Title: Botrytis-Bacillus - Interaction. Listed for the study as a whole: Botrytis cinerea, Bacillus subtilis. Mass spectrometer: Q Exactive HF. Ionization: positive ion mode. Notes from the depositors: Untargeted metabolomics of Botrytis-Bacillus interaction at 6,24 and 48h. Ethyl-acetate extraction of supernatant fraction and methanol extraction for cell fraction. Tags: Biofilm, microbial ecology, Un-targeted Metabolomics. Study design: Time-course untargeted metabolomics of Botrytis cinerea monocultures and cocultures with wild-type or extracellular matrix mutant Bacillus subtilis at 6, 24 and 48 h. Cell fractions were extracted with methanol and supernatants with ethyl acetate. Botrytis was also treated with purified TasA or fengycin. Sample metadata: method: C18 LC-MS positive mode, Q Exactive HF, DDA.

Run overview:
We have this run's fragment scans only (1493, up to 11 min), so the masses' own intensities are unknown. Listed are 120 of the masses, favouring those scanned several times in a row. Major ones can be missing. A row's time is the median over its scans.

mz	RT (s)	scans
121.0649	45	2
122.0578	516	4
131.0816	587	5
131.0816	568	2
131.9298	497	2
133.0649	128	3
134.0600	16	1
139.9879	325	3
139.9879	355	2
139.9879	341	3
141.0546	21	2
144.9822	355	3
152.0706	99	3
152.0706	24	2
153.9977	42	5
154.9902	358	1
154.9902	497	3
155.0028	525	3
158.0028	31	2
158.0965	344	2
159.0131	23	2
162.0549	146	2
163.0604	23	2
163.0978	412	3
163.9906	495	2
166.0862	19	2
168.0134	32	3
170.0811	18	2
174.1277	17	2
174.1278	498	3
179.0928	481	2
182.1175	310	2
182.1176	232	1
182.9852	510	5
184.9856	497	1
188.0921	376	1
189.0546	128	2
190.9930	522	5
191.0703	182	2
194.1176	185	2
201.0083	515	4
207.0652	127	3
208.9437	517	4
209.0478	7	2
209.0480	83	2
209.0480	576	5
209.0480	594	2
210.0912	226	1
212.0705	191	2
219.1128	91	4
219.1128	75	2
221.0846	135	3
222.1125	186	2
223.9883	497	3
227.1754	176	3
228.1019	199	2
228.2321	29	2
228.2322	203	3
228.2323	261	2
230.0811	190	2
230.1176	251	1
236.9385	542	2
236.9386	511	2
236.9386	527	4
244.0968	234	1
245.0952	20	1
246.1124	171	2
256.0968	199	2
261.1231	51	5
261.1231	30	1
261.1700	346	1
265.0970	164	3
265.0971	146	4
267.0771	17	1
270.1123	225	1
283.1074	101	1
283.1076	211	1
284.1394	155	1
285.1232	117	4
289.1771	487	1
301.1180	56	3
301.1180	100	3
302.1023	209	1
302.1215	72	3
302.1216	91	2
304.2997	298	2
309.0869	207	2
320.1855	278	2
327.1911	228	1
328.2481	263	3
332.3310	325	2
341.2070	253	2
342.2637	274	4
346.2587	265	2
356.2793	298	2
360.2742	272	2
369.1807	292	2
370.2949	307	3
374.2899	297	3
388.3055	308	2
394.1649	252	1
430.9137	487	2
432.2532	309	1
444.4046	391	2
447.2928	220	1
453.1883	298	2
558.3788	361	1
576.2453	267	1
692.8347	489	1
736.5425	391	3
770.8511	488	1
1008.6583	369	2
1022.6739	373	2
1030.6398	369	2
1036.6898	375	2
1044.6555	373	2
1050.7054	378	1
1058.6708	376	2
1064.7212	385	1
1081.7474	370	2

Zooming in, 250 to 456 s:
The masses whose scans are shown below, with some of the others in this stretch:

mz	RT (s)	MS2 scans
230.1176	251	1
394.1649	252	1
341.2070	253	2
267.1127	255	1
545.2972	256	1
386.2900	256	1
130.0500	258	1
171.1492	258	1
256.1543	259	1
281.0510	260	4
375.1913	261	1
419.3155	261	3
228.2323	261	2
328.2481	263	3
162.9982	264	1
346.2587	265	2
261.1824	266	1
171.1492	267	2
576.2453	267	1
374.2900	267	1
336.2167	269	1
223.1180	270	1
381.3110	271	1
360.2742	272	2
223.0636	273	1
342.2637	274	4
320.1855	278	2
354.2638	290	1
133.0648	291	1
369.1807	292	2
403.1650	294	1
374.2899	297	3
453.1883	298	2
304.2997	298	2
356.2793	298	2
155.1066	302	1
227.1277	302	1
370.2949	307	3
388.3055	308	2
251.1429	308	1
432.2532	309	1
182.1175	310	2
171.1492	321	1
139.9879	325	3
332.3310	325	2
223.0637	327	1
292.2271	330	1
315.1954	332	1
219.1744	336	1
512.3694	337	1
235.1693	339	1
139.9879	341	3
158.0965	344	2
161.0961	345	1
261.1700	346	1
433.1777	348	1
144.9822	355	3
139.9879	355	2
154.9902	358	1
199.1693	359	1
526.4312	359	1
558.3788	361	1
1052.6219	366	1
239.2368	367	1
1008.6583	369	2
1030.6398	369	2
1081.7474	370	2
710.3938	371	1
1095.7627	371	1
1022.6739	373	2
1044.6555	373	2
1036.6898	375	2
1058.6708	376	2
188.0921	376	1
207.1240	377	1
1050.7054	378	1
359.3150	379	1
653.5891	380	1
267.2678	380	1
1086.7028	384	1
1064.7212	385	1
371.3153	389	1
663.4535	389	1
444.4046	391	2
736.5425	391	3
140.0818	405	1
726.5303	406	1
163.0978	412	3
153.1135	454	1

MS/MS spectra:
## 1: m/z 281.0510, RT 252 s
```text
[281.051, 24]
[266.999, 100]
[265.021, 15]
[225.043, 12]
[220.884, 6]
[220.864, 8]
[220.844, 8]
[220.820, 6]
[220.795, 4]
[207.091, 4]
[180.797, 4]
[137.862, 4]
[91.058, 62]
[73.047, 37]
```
Likely siloxane background ion. (p = 0.95)

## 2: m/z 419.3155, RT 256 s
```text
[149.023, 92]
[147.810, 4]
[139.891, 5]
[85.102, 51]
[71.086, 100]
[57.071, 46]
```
Ion C26H43O4+, likely [M+H]+ of C26H42O4; structure open. (p = 0.98).
Peaks: 149.023 = C8H5O3+; 85.102 = C6H13+; 71.086 = C5H11+; 57.071 = C4H9+

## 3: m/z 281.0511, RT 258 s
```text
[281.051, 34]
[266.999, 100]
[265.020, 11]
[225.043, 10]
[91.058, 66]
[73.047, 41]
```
Likely siloxane background ion. (p = 0.95)

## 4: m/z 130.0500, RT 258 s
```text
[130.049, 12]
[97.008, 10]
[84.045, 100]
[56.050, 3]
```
Ion C5H8NO3+, likely [M+H]+ of C5H7NO3; structure open. (p = 0.78).
Peaks: 130.049 = precursor; 84.045 = C4H6NO+ loss of CH2O2
Candidates for C5H7NO3 [M+H]+, with the chance of each: Pyroglutamic acid, O=C1CCC(C(=O)O)N1 0.27; 2-methylidene-1,3-oxazolidine-4-carboxylic acid, C=C1NC(C(=O)O)CO1 0.06; none of these 0.67

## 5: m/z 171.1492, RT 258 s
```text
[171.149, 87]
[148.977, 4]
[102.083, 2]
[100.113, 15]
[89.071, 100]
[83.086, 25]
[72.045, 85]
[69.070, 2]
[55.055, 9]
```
Ion C9H19N2O+, likely [M+H]+ of C9H18N2O; structure open. (p = 0.90).
Peaks: 171.149 = precursor; 100.113 = C6H14N+ loss of C3H5NO; 89.071 = C3H9N2O+ loss of C6H10; 83.086 = C6H11+ loss of C3H8N2O; 72.045 = C3H6NO+ loss of C6H13N; 55.055 = C4H7+ loss of C5H12N2O
Candidates for C9H18N2O [M+H]+, with the chance of each: 3-Cyclohexyl-1,1-dimethylurea, CN(C)C(=O)NC1CCCCC1 0.28; none of these 0.72

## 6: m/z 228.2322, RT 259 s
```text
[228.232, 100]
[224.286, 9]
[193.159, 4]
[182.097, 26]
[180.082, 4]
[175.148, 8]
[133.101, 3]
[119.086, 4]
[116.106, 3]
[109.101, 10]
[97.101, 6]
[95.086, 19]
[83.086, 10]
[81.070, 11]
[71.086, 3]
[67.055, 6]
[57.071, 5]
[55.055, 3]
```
Ion C14H30NO+, likely [M+H]+ of C14H29NO; structure open. (p = 0.79).
Peaks: 228.232 = precursor; 116.106 = C6H14NO+ loss of C8H16; 109.101 = C8H13+; 97.101 = C7H13+ loss of C7H17NO; 95.086 = C7H11+; 83.086 = C6H11+ loss of C8H19NO; 81.070 = C6H9+; 71.086 = C5H11+ loss of C9H19NO; 67.055 = C5H7+; 57.071 = C4H9+ loss of C10H21NO; 55.055 = C4H7+ loss of C10H23NO

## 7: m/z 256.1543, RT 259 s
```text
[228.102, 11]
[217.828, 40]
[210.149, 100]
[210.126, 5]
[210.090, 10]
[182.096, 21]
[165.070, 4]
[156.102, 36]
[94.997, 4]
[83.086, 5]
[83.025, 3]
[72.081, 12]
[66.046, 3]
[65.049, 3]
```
Ion formula C13H22NO4+; adduct and structure open. (p = 0.99). Class: Carboxylic acids and derivatives.
Peaks: 210.149 = C12H20NO2+ loss of CH2O2; 156.102 = C8H14NO2+ loss of C5H8O2; 83.086 = C6H11+ loss of C7H11NO4; 72.081 = C4H10N+ loss of C9H12O4

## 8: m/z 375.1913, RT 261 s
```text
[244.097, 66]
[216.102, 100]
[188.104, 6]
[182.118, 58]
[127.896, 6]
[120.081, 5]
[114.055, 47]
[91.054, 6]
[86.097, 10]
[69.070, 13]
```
Ion C20H27N2O5+, likely [M+H]+ of C20H26N2O5; structure open. (p = 0.82). Class: Carboxylic acids and derivatives.
Peaks: 244.097 = C14H14NO3+ loss of C6H13NO2; 216.102 = C13H14NO2+ loss of C7H13NO3; 182.118 = C10H16NO2+ loss of C10H11NO3; 120.081 = C8H10N+; 114.055 = C5H8NO2+; 91.054 = C7H7+; 86.097 = C5H12N+; 69.070 = C5H9+

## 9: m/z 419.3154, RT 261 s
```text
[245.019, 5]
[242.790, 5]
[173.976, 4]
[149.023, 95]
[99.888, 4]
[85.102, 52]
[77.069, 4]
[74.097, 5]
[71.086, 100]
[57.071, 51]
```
Ion C26H43O4+, likely [M+H]+ of C26H42O4; structure open. (p = 0.97). Class: Benzene and substituted derivatives.
Peaks: 149.023 = C8H5O3+; 85.102 = C6H13+; 71.086 = C5H11+; 57.071 = C4H9+

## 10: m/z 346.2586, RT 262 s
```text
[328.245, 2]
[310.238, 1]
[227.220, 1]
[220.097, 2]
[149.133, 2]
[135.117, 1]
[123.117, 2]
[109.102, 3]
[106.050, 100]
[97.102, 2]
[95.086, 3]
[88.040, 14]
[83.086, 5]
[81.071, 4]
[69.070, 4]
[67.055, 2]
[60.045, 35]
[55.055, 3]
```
Ion C18H36NO5+, likely [M+H]+ of C18H35NO5; structure open. (p = 0.99). Class: Carboxylic acids and derivatives.
Peaks: 106.050 = C3H8NO3+; 88.040 = C3H6NO2+; 83.086 = C6H11+; 69.070 = C5H9+; 60.045 = C2H6NO+
Candidates for C18H35NO5 [M+H]+, with the chance of each: CCCCCCCCCCCCC(O)CC(=O)NC(CO)C(=O)O (in silico) 0.09; O=C(CCCCCCCCCCCCCCO)NC(CO)C(=O)O (in silico) 0.05; none of these 0.86

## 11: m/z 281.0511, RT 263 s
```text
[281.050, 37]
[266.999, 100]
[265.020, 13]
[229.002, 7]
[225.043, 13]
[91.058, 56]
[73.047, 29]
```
Likely siloxane background ion. (p = 0.95)

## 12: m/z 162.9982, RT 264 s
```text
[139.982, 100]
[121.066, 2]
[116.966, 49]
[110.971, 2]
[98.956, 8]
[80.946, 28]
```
Likely inorganic or metal-containing ion. (p = 0.80)

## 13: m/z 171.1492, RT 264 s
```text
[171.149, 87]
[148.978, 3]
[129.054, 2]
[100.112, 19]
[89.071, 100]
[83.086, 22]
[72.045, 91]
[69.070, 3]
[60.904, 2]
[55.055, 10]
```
Ion C9H19N2O+, likely [M+H]+ of C9H18N2O; structure open. (p = 0.90).
Peaks: 171.149 = precursor; 100.112 = C6H14N+ loss of C3H5NO; 89.071 = C3H9N2O+ loss of C6H10; 83.086 = C6H11+ loss of C3H8N2O; 72.045 = C3H6NO+ loss of C6H13N; 55.055 = C4H7+ loss of C5H12N2O
Candidates for C9H18N2O [M+H]+, with the chance of each: 3-Cyclohexyl-1,1-dimethylurea, CN(C)C(=O)NC1CCCCC1 0.28; none of these 0.72

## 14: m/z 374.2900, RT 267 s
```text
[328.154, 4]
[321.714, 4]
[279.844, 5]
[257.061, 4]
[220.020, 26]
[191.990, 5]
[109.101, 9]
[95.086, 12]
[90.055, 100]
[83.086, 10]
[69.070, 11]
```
Ion formula C20H40NO5+; adduct and structure open. (p = 0.92).
Peaks: 109.101 = C8H13+; 95.086 = C7H11+; 90.055 = C3H8NO2+; 83.086 = C6H11+; 69.070 = C5H9+

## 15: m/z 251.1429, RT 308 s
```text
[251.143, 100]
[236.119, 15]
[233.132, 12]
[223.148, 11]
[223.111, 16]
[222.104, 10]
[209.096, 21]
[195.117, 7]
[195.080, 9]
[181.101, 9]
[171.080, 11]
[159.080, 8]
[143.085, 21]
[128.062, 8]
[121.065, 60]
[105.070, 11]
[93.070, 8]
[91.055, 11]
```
Ion formula C18H19O+; adduct and structure open. (p = 0.99).
Peaks: 251.143 = precursor; 236.119 = C17H16O+•; 233.132 = C18H17+ loss of H2O; 223.148 = C17H19+ loss of CO; 223.111 = C16H15O+ loss of C2H4; 222.104 = C16H14O+•; 209.096 = C15H13O+ loss of C3H6; 195.117 = C15H15+ loss of C3H4O; 195.080 = C14H11O+ loss of C4H8; 181.101 = C14H13+ loss of C4H6O; 171.080 = C12H11O+ loss of C6H8; 159.080 = C11H11O+ loss of C7H8; 143.085 = C11H11+ loss of C7H8O; 128.062 = C10H8+•; 121.065 = C8H9O+ loss of C10H10; 105.070 = C8H9+ loss of C10H10O; 93.070 = C7H9+ loss of C11H10O; 91.055 = C7H7+ loss of C11H12O

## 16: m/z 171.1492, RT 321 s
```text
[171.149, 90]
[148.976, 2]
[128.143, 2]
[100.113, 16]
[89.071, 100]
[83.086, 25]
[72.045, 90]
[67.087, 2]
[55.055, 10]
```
Ion C9H19N2O+, likely [M+H]+ of C9H18N2O; structure open. (p = 0.90).
Peaks: 171.149 = precursor; 100.113 = C6H14N+ loss of C3H5NO; 89.071 = C3H9N2O+ loss of C6H10; 83.086 = C6H11+ loss of C3H8N2O; 72.045 = C3H6NO+ loss of C6H13N; 55.055 = C4H7+ loss of C5H12N2O
Candidates for C9H18N2O [M+H]+, with the chance of each: 3-Cyclohexyl-1,1-dimethylurea, CN(C)C(=O)NC1CCCCC1 0.28; none of these 0.72

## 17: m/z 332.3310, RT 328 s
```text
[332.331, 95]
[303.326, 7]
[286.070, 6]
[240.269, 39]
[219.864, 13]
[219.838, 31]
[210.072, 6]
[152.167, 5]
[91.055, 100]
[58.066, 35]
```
Benzyl-dimethyl-tetradecylammonium, CCCCCCCCCCCCCC[N+](C)(C)Cc1ccccc1 or a close isomer (C23H42N, [M]+). (p = 0.93).
Peaks: 332.331 = precursor; 240.269 = C16H34N+ loss of C7H8; 91.055 = C7H7+; 58.066 = C3H8N+

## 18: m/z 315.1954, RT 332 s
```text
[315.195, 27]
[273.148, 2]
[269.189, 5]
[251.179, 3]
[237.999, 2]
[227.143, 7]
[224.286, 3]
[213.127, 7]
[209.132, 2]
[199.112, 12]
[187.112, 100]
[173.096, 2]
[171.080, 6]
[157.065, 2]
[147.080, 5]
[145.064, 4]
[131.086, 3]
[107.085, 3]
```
[M+H]+, C20H26O3, CC(C)c1ccc2c(c1)C(=O)CC1C(C)(C(=O)O)CCCC21C, 1,4a-dimethyl-9-oxo-7-propan-2-yl-3,4,10,10a-tetrahydro-2H-phenanthrene-1-carboxylic acid [level 2]. (Prenol lipids).
Peaks: 315.195 = precursor; 251.179 = C19H23+ loss of CH2O2 + H2O; 227.143 = C16H19O+ loss of C4H8O2; 209.132 = C16H17+ loss of C4H10O3; 199.112 = C14H15O+ loss of C6H12O2; 187.112 = C13H15O+ loss of C7H12O2; 173.096 = C12H13O+ loss of C8H14O2; 171.080 = C12H11O+ loss of C8H16O2; 147.080 = C10H11O+ loss of C10H16O2; 145.064 = C10H9O+ loss of C10H18O2; 131.086 = C10H11+ loss of C10H16O3

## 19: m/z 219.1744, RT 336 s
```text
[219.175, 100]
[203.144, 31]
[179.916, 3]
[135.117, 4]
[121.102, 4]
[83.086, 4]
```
Ion formula C15H23O+; adduct and structure open. (p = 1.00).
Peaks: 219.175 = precursor; 203.144 = C14H19O+ loss of CH4; 135.117 = C10H15+ loss of C5H8O; 121.102 = C9H13+ loss of C6H10O; 83.086 = C6H11+ loss of C9H12O
Candidates, with the chance of each: 2-[1-methyl-2,4-bis(prop-1-en-2-yl)cyclohexyl]ethenone, C=C(C)C1CCC(C)(C=C=O)C(C(=C)C)C1 as [M+H]+ 0.14; CC1CCC(=O)C(C)(O)C=C2CC(C)(C)CC21 as [M+H-H2O]+ 0.05; C=C(C)C1(CCC=C=O)CCC(C)=CC1C as [M+H]+ 0.04; none of these 0.77

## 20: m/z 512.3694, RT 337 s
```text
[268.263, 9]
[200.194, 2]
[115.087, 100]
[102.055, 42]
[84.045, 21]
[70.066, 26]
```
Ion formula C27H50N3O6+; adduct and structure open. (p = 0.94). Class: Carboxylic acids and derivatives.
Peaks: 268.263 = C17H34NO+; 115.087 = C5H11N2O+; 102.055 = C4H8NO2+; 84.045 = C4H6NO+; 70.066 = C4H8N+

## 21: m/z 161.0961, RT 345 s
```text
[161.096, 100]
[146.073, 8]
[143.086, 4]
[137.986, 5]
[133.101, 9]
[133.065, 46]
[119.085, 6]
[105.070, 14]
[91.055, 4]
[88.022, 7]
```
Ion formula C11H13O+; adduct and structure open. (p = 1.00).
Peaks: 161.096 = precursor; 146.073 = C10H10O+•; 143.086 = C11H11+ loss of H2O; 133.101 = C10H13+ loss of CO; 133.065 = C9H9O+ loss of C2H4; 119.085 = C9H11+ loss of C2H2O; 105.070 = C8H9+ loss of C3H4O; 91.055 = C7H7+ loss of C4H6O

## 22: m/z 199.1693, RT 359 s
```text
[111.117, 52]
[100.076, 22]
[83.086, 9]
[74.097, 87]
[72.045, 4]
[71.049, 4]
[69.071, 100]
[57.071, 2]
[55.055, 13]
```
Ion C12H23O2+, likely [M+H]+ of C12H22O2; structure open. (p = 0.97).
Peaks: 111.117 = C8H15+ loss of C4H8O2; 83.086 = C6H11+ loss of C6H12O2; 71.049 = C4H7O+ loss of C8H16O; 69.071 = C5H9+ loss of C7H14O2; 55.055 = C4H7+ loss of C8H16O2

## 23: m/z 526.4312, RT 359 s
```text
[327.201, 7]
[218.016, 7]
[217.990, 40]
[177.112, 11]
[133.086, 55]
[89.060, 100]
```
Ion C27H60NO8+, likely [M+NH4]+ of C27H56O8; structure open. (p = 0.95). Class: Organooxygen compounds.
Peaks: 327.201 = C14H31O8+ loss of C13H29N
Candidates for C27H56O8 [M+NH4]+, with the chance of each: CCCCCCCCCCCCCOCCOCCOCCOCCOCCOCCOCCO 0.19; CCCCCCCCCCCC(C)OCCOCCOCCOCCOCCOCCOCCO (in silico) 0.10; none of these 0.71

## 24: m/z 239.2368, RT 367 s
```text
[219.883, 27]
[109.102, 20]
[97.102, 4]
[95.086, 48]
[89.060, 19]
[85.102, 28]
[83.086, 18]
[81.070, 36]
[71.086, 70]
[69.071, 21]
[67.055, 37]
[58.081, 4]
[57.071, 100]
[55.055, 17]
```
Ion formula C16H31O+; adduct and structure open. (p = 1.00). Class: Fatty Acyls.
Peaks: 109.102 = C8H13+ loss of C8H18O; 97.102 = C7H13+ loss of C9H18O; 95.086 = C7H11+ loss of C9H20O; 85.102 = C6H13+ loss of C10H18O; 83.086 = C6H11+ loss of C10H20O; 81.070 = C6H9+ loss of C10H22O; 71.086 = C5H11+ loss of C11H20O; 69.071 = C5H9+ loss of C11H22O; 67.055 = C5H7+ loss of C11H24O; 57.071 = C4H9+ loss of C12H22O; 55.055 = C4H7+ loss of C12H24O

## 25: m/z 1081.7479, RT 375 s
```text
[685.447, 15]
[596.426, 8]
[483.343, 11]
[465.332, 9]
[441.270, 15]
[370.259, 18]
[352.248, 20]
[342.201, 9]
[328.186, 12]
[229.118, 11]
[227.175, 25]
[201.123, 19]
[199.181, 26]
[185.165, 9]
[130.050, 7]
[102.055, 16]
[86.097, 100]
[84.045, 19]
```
Ion C55H101N8O13+, likely [M+NH4]+ of C55H97N7O13; structure open. (p = 0.95). Class: Peptidomimetics.
Peaks: 352.248 = C18H32N4O3+•; 328.186 = C13H24N6O4+•; 229.118 = C10H17N2O4+; 227.175 = C12H23N2O2+; 201.123 = C9H17N2O3+; 199.181 = C11H23N2O+; 185.165 = C10H21N2O+; 130.050 = C5H8NO3+; 102.055 = C4H8NO2+; 86.097 = C5H12N+; 84.045 = C4H6NO+

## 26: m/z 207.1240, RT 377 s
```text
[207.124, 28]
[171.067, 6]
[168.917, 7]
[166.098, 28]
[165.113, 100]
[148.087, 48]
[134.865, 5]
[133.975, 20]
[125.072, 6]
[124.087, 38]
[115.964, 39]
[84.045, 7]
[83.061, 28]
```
Ion formula C10H15N4O+; adduct and structure open. (p = 0.95).
Peaks: 207.124 = precursor; 166.098 = C8H12N3O+ loss of C2H3N; 165.113 = C8H13N4+ loss of C2H2O; 148.087 = C8H10N3+ loss of C2H5NO; 125.072 = C6H9N2O+ loss of C4H6N2; 124.087 = C6H10N3+ loss of C4H5NO; 84.045 = C4H6NO+ loss of C6H9N3; 83.061 = C4H7N2+ loss of C6H8N2O

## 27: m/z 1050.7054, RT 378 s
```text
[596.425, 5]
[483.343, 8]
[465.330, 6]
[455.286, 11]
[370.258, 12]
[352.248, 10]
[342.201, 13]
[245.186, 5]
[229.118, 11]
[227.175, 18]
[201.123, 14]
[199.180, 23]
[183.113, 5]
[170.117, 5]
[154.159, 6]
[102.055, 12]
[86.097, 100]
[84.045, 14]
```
Ion C54H96N7O13+, likely [M+H]+ of C54H95N7O13; structure open. (p = 0.98). Class: Peptidomimetics.
Peaks: 596.425 = C27H58N5O9+; 483.343 = C26H47N2O6+; 465.330 = C21H45N4O7+; 370.258 = C16H32N7O3+; 245.186 = C12H25N2O3+; 229.118 = C10H17N2O4+; 227.175 = C12H23N2O2+; 201.123 = C9H17N2O3+; 199.180 = C11H23N2O+; 183.113 = C9H15N2O2+; 170.117 = C9H16NO2+; 154.159 = C10H20N+; 102.055 = C4H8NO2+; 86.097 = C5H12N+; 84.045 = C4H6NO+
Candidates for C54H95N7O13 [M+H]+, with the chance of each: CC(C)CCCCCCCCCC1CC(=O)NC(CCC(=O)O)C(=O)NC(CC(C)C)C(=O)NC(CC(C)C)C(=O)NC(CC(C)C)C(=O)NC(CC(=O)O)C(=O)NC(CC(C)C)C(=O)NC(CC(C)C)C(=O)O1 (in silico) 0.19; [Ile4,7]Surfactin, CCCCCCCCCCCCC1CC(=O)NC(CCC(=O)O)C(=O)NC(CC(C)C)C(=O)NC(CC(C)C)C(=O)NC(C(C)CC)C(=O)NC(CC(=O)O)C(=O)NC(CC(C)C)C(=O)NC(C(C)CC)C(=O)O1 0.03; none of these 0.78

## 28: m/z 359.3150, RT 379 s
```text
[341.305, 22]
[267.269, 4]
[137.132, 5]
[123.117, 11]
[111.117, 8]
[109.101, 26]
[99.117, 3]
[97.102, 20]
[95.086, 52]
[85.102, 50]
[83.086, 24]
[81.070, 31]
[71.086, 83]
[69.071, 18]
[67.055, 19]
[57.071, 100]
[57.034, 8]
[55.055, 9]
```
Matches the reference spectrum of MG 18:0: C21H42O4, ion [M+H]+.
Peaks: 341.305 = C21H41O3+ loss of H2O; 137.132 = C10H17+; 123.117 = C9H15+; 111.117 = C8H15+; 109.101 = C8H13+; 99.117 = C7H15+; 97.102 = C7H13+; 95.086 = C7H11+; 85.102 = C6H13+; 83.086 = C6H11+; 81.070 = C6H9+; 71.086 = C5H11+; 69.071 = C5H9+; 67.055 = C5H7+; 57.071 = C4H9+; 57.034 = C3H5O+; 55.055 = C4H7+

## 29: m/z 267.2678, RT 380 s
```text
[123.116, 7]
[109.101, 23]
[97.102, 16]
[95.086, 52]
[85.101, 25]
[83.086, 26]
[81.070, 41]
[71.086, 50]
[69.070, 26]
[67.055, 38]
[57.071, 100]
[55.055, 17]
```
Ion formula C18H35O+; adduct and structure open. (p = 1.00). Class: Fatty Acyls.
Peaks: 123.116 = C9H15+ loss of C9H20O; 109.101 = C8H13+ loss of C10H22O; 97.102 = C7H13+ loss of C11H22O; 95.086 = C7H11+ loss of C11H24O; 85.101 = C6H13+ loss of C12H22O; 83.086 = C6H11+ loss of C12H24O; 81.070 = C6H9+ loss of C12H26O; 71.086 = C5H11+ loss of C13H24O; 69.070 = C5H9+ loss of C13H26O; 67.055 = C5H7+; 57.071 = C4H9+; 55.055 = C4H7+

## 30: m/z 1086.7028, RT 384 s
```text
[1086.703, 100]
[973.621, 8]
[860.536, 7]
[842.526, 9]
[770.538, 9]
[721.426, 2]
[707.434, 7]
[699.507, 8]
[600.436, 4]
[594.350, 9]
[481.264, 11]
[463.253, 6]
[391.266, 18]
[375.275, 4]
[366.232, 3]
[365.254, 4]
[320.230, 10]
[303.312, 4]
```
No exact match. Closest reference: Surfactin B, CC(C)CCCCCCCCC1CC(=O)NC(CCC(=O)O)C(=O)NC(CC(C)C)C(=O)NC(CC(C)C)C(=O)NC(C(C)C)C(=O)NC(CC(=O)O)C(=O)NC(CC(C)C)C(=O)NC(CC(C)C)C(=O)O1 ([M+Na]+ 1044.6567), shifted by +42.0470 (+C3H6). Formula C55H97N7O13, [M+Na]+. Suggests C3H6 more (longer chain). Treat the relationship as a lead only.
Peaks: 1086.703 = precursor; 391.266 = C14H36N6NaO5+; 320.230 = C13H30N5O4+

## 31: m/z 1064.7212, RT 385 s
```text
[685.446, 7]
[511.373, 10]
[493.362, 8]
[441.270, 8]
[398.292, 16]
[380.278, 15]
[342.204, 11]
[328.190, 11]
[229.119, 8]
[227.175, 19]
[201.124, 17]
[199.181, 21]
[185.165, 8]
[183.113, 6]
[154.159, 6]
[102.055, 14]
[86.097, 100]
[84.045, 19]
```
Appears at about the same time as scan 30, and the two masses fit one molecule, C55H97N7O13, as [M+Na]+ there and [M+H]+ here. The ion is then C55H98N7O13+.
Peaks: 493.362 = C23H49N4O7+; 441.270 = C20H41O10+; 380.278 = C18H34N7O2+; 328.190 = C16H22N7O+; 229.119 = C10H17N2O4+; 201.124 = C9H17N2O3+; 199.181 = C11H23N2O+; 185.165 = C10H21N2O+; 183.113 = C9H15N2O2+; 154.159 = C10H20N+; 102.055 = C4H8NO2+; 86.097 = C5H12N+; 84.045 = C4H6NO+

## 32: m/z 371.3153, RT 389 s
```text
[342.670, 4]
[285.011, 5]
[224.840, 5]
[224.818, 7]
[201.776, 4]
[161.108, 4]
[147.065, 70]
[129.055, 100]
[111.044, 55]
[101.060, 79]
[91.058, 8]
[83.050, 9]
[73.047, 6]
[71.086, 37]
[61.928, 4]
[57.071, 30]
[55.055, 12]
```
[M+H]+ of Di(2-ethylhexyl) adipate (C22H42O4); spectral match. CCCCC(CC)COC(=O)CCCCC(=O)OCC(CC)CCCC. Belongs to Lipids and lipid-like molecules > Fatty Acyls.
Peaks: 147.065 = C6H11O4+; 129.055 = C6H9O3+; 111.044 = C6H7O2+; 101.060 = C5H9O2+; 83.050 = C5H7O+; 71.086 = C5H11+; 57.071 = C4H9+ from *CCCC; 55.055 = C4H7+

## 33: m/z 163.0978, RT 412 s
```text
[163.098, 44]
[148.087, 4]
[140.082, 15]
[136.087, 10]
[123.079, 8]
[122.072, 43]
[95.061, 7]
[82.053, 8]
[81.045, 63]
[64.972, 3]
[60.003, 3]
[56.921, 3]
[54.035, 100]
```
Ion formula C8H11N4+; adduct and structure open. (p = 1.00).
Peaks: 163.098 = precursor; 136.087 = C7H10N3+ loss of HCN; 122.072 = C6H8N3+ loss of C2H3N; 95.061 = C5H7N2+ loss of C3H4N2; 81.045 = C4H5N2+ loss of C4H6N2; 54.035 = C3H4N+ loss of C5H7N3

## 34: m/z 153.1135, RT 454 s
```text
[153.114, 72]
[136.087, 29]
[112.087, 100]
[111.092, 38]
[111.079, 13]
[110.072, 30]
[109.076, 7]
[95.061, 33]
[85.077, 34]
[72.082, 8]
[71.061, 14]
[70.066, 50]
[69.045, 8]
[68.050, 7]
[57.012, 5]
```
Ion formula C7H13N4+; adduct and structure open. (p = 1.00).
Peaks: 153.114 = precursor; 136.087 = C7H10N3+ loss of NH3; 112.087 = C5H10N3+ loss of C2H3N; 111.092 = C6H11N2+ loss of CH2N2; 110.072 = C5H8N3+ loss of C2H5N; 109.076 = C6H9N2+ loss of CH4N2; 95.061 = C5H7N2+ loss of C2H6N2; 85.077 = C4H9N2+ loss of C3H4N2; 72.082 = C4H10N+ loss of C3H3N3; 71.061 = C3H7N2+ loss of C4H6N2; 70.066 = C4H8N+ loss of C3H5N3; 69.045 = C3H5N2+ loss of C4H8N2; 68.050 = C4H6N+ loss of C3H7N3

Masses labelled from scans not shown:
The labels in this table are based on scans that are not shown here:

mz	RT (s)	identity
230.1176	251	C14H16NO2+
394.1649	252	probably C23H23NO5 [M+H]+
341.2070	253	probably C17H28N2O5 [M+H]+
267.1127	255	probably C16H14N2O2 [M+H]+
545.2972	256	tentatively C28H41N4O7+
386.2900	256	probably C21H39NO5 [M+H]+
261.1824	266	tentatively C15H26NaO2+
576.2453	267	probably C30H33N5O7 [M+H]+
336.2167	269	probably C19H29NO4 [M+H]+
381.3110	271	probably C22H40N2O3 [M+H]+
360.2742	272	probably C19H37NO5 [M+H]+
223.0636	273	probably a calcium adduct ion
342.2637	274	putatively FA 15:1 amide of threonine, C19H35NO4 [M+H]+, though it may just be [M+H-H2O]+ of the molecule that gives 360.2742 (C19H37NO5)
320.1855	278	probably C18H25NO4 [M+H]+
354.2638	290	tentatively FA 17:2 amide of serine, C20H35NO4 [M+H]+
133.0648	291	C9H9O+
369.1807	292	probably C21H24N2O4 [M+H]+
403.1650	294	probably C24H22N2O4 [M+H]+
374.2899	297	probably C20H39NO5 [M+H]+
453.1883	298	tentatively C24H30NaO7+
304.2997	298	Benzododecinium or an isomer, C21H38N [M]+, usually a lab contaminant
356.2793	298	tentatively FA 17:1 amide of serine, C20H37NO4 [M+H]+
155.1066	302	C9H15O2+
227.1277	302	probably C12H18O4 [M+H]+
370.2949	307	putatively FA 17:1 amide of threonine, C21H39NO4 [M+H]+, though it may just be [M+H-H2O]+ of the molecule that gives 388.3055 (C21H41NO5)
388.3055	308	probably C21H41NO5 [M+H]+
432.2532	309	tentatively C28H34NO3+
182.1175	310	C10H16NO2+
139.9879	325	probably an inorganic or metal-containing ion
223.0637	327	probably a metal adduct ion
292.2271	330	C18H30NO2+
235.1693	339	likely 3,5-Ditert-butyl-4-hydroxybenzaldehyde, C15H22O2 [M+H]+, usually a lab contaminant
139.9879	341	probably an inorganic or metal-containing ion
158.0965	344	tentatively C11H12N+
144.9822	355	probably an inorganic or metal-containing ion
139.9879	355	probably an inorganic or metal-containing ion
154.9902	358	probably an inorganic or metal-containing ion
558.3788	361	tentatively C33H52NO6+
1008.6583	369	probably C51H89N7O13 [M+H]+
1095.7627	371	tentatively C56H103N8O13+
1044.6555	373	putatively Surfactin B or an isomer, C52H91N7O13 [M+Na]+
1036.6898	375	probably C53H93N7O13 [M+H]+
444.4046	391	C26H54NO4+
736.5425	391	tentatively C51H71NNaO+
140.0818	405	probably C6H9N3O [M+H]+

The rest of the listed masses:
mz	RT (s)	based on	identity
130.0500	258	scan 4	probably C5H7NO3 [M+H]+
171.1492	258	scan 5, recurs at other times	probably C9H18N2O [M+H]+ (perhaps background, or a peak's tail)
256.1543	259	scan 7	C13H22NO4+
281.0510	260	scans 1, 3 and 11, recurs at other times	probably a siloxane background ion (perhaps background, or a peak's tail)
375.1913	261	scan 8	probably C20H26N2O5 [M+H]+
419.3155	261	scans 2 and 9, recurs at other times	probably C26H42O4 [M+H]+ (perhaps background, or a peak's tail)
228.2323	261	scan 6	probably C14H29NO [M+H]+
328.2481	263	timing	probably [M+H-H2O]+ of the molecule that gives 346.2587 (C18H35NO5)
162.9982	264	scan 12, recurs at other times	probably an inorganic or metal-containing ion (perhaps background, or a peak's tail)
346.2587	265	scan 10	probably C18H35NO5 [M+H]+
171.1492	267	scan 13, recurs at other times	probably C9H18N2O [M+H]+ (perhaps background, or a peak's tail)
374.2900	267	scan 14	C20H40NO5+
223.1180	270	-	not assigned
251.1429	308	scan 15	C18H19O+
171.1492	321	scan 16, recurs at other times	probably C9H18N2O [M+H]+ (perhaps background, or a peak's tail)
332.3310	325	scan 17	Benzyl-dimethyl-tetradecylammonium or an isomer, C23H42N [M]+, usually a lab contaminant
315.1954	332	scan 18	putatively 1,4a-dimethyl-9-oxo-7-propan-2-yl-3,4,10,10a-tetrahydro-2H-phenanthrene-1-carboxylic acid, C20H26O3 [M+H]+
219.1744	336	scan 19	C15H23O+
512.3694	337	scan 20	C27H50N3O6+
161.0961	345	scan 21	C11H13O+
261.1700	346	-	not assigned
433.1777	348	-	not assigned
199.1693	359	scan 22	probably C12H22O2 [M+H]+
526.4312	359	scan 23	probably C27H56O8 [M+NH4]+
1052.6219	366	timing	probably [M+2Na-H]+ of the molecule that gives 1008.6583 (C51H89N7O13)
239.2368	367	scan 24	C16H31O+
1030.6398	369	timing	probably [M+Na]+ of the molecule that gives 1008.6583 (C51H89N7O13)
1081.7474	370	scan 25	probably C55H97N7O13 [M+NH4]+
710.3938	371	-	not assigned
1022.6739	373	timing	probably [M+H]+ of the molecule that gives 1044.6555 (putatively Surfactin B or an isomer)
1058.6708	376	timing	probably [M+Na]+ of the molecule that gives 1036.6898 (C53H93N7O13)
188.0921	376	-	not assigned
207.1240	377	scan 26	C10H15N4O+
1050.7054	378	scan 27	probably C54H95N7O13 [M+H]+
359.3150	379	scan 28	putatively MG 18:0, C21H42O4 [M+H]+
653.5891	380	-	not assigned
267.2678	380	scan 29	C18H35O+
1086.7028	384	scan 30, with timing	probably [M+Na]+ of the molecule that gives 1064.7212 (C55H97N7O13)
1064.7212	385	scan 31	probably C55H97N7O13 [M+H]+
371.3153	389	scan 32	putatively Di(2-ethylhexyl) adipate, C22H42O4 [M+H]+, usually a lab contaminant
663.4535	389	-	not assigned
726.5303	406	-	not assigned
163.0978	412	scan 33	C8H11N4+
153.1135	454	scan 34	C7H13N4+

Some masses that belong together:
- At 265 s, 2 masses probably come from one molecule, C18H35NO5: 346.2587 [M+H]+ and 328.2481 [M+H-H2O]+.
- At 369 s, 3 masses probably come from one molecule, C51H89N7O13: 1008.6583 [M+H]+, 1030.6398 [M+Na]+ and 1052.6219 [M+2Na-H]+.
- At 373 s, 2 masses probably come from one molecule, putatively Surfactin B or an isomer (C52H91N7O13): 1044.6555 [M+Na]+ and 1022.6739 [M+H]+.
- At 375 s, 2 masses probably come from one molecule, C53H93N7O13: 1036.6898 [M+H]+ and 1058.6708 [M+Na]+.
- At 385 s, 2 masses probably come from one molecule, C55H97N7O13: 1064.7212 [M+H]+ and 1086.7028 [M+Na]+.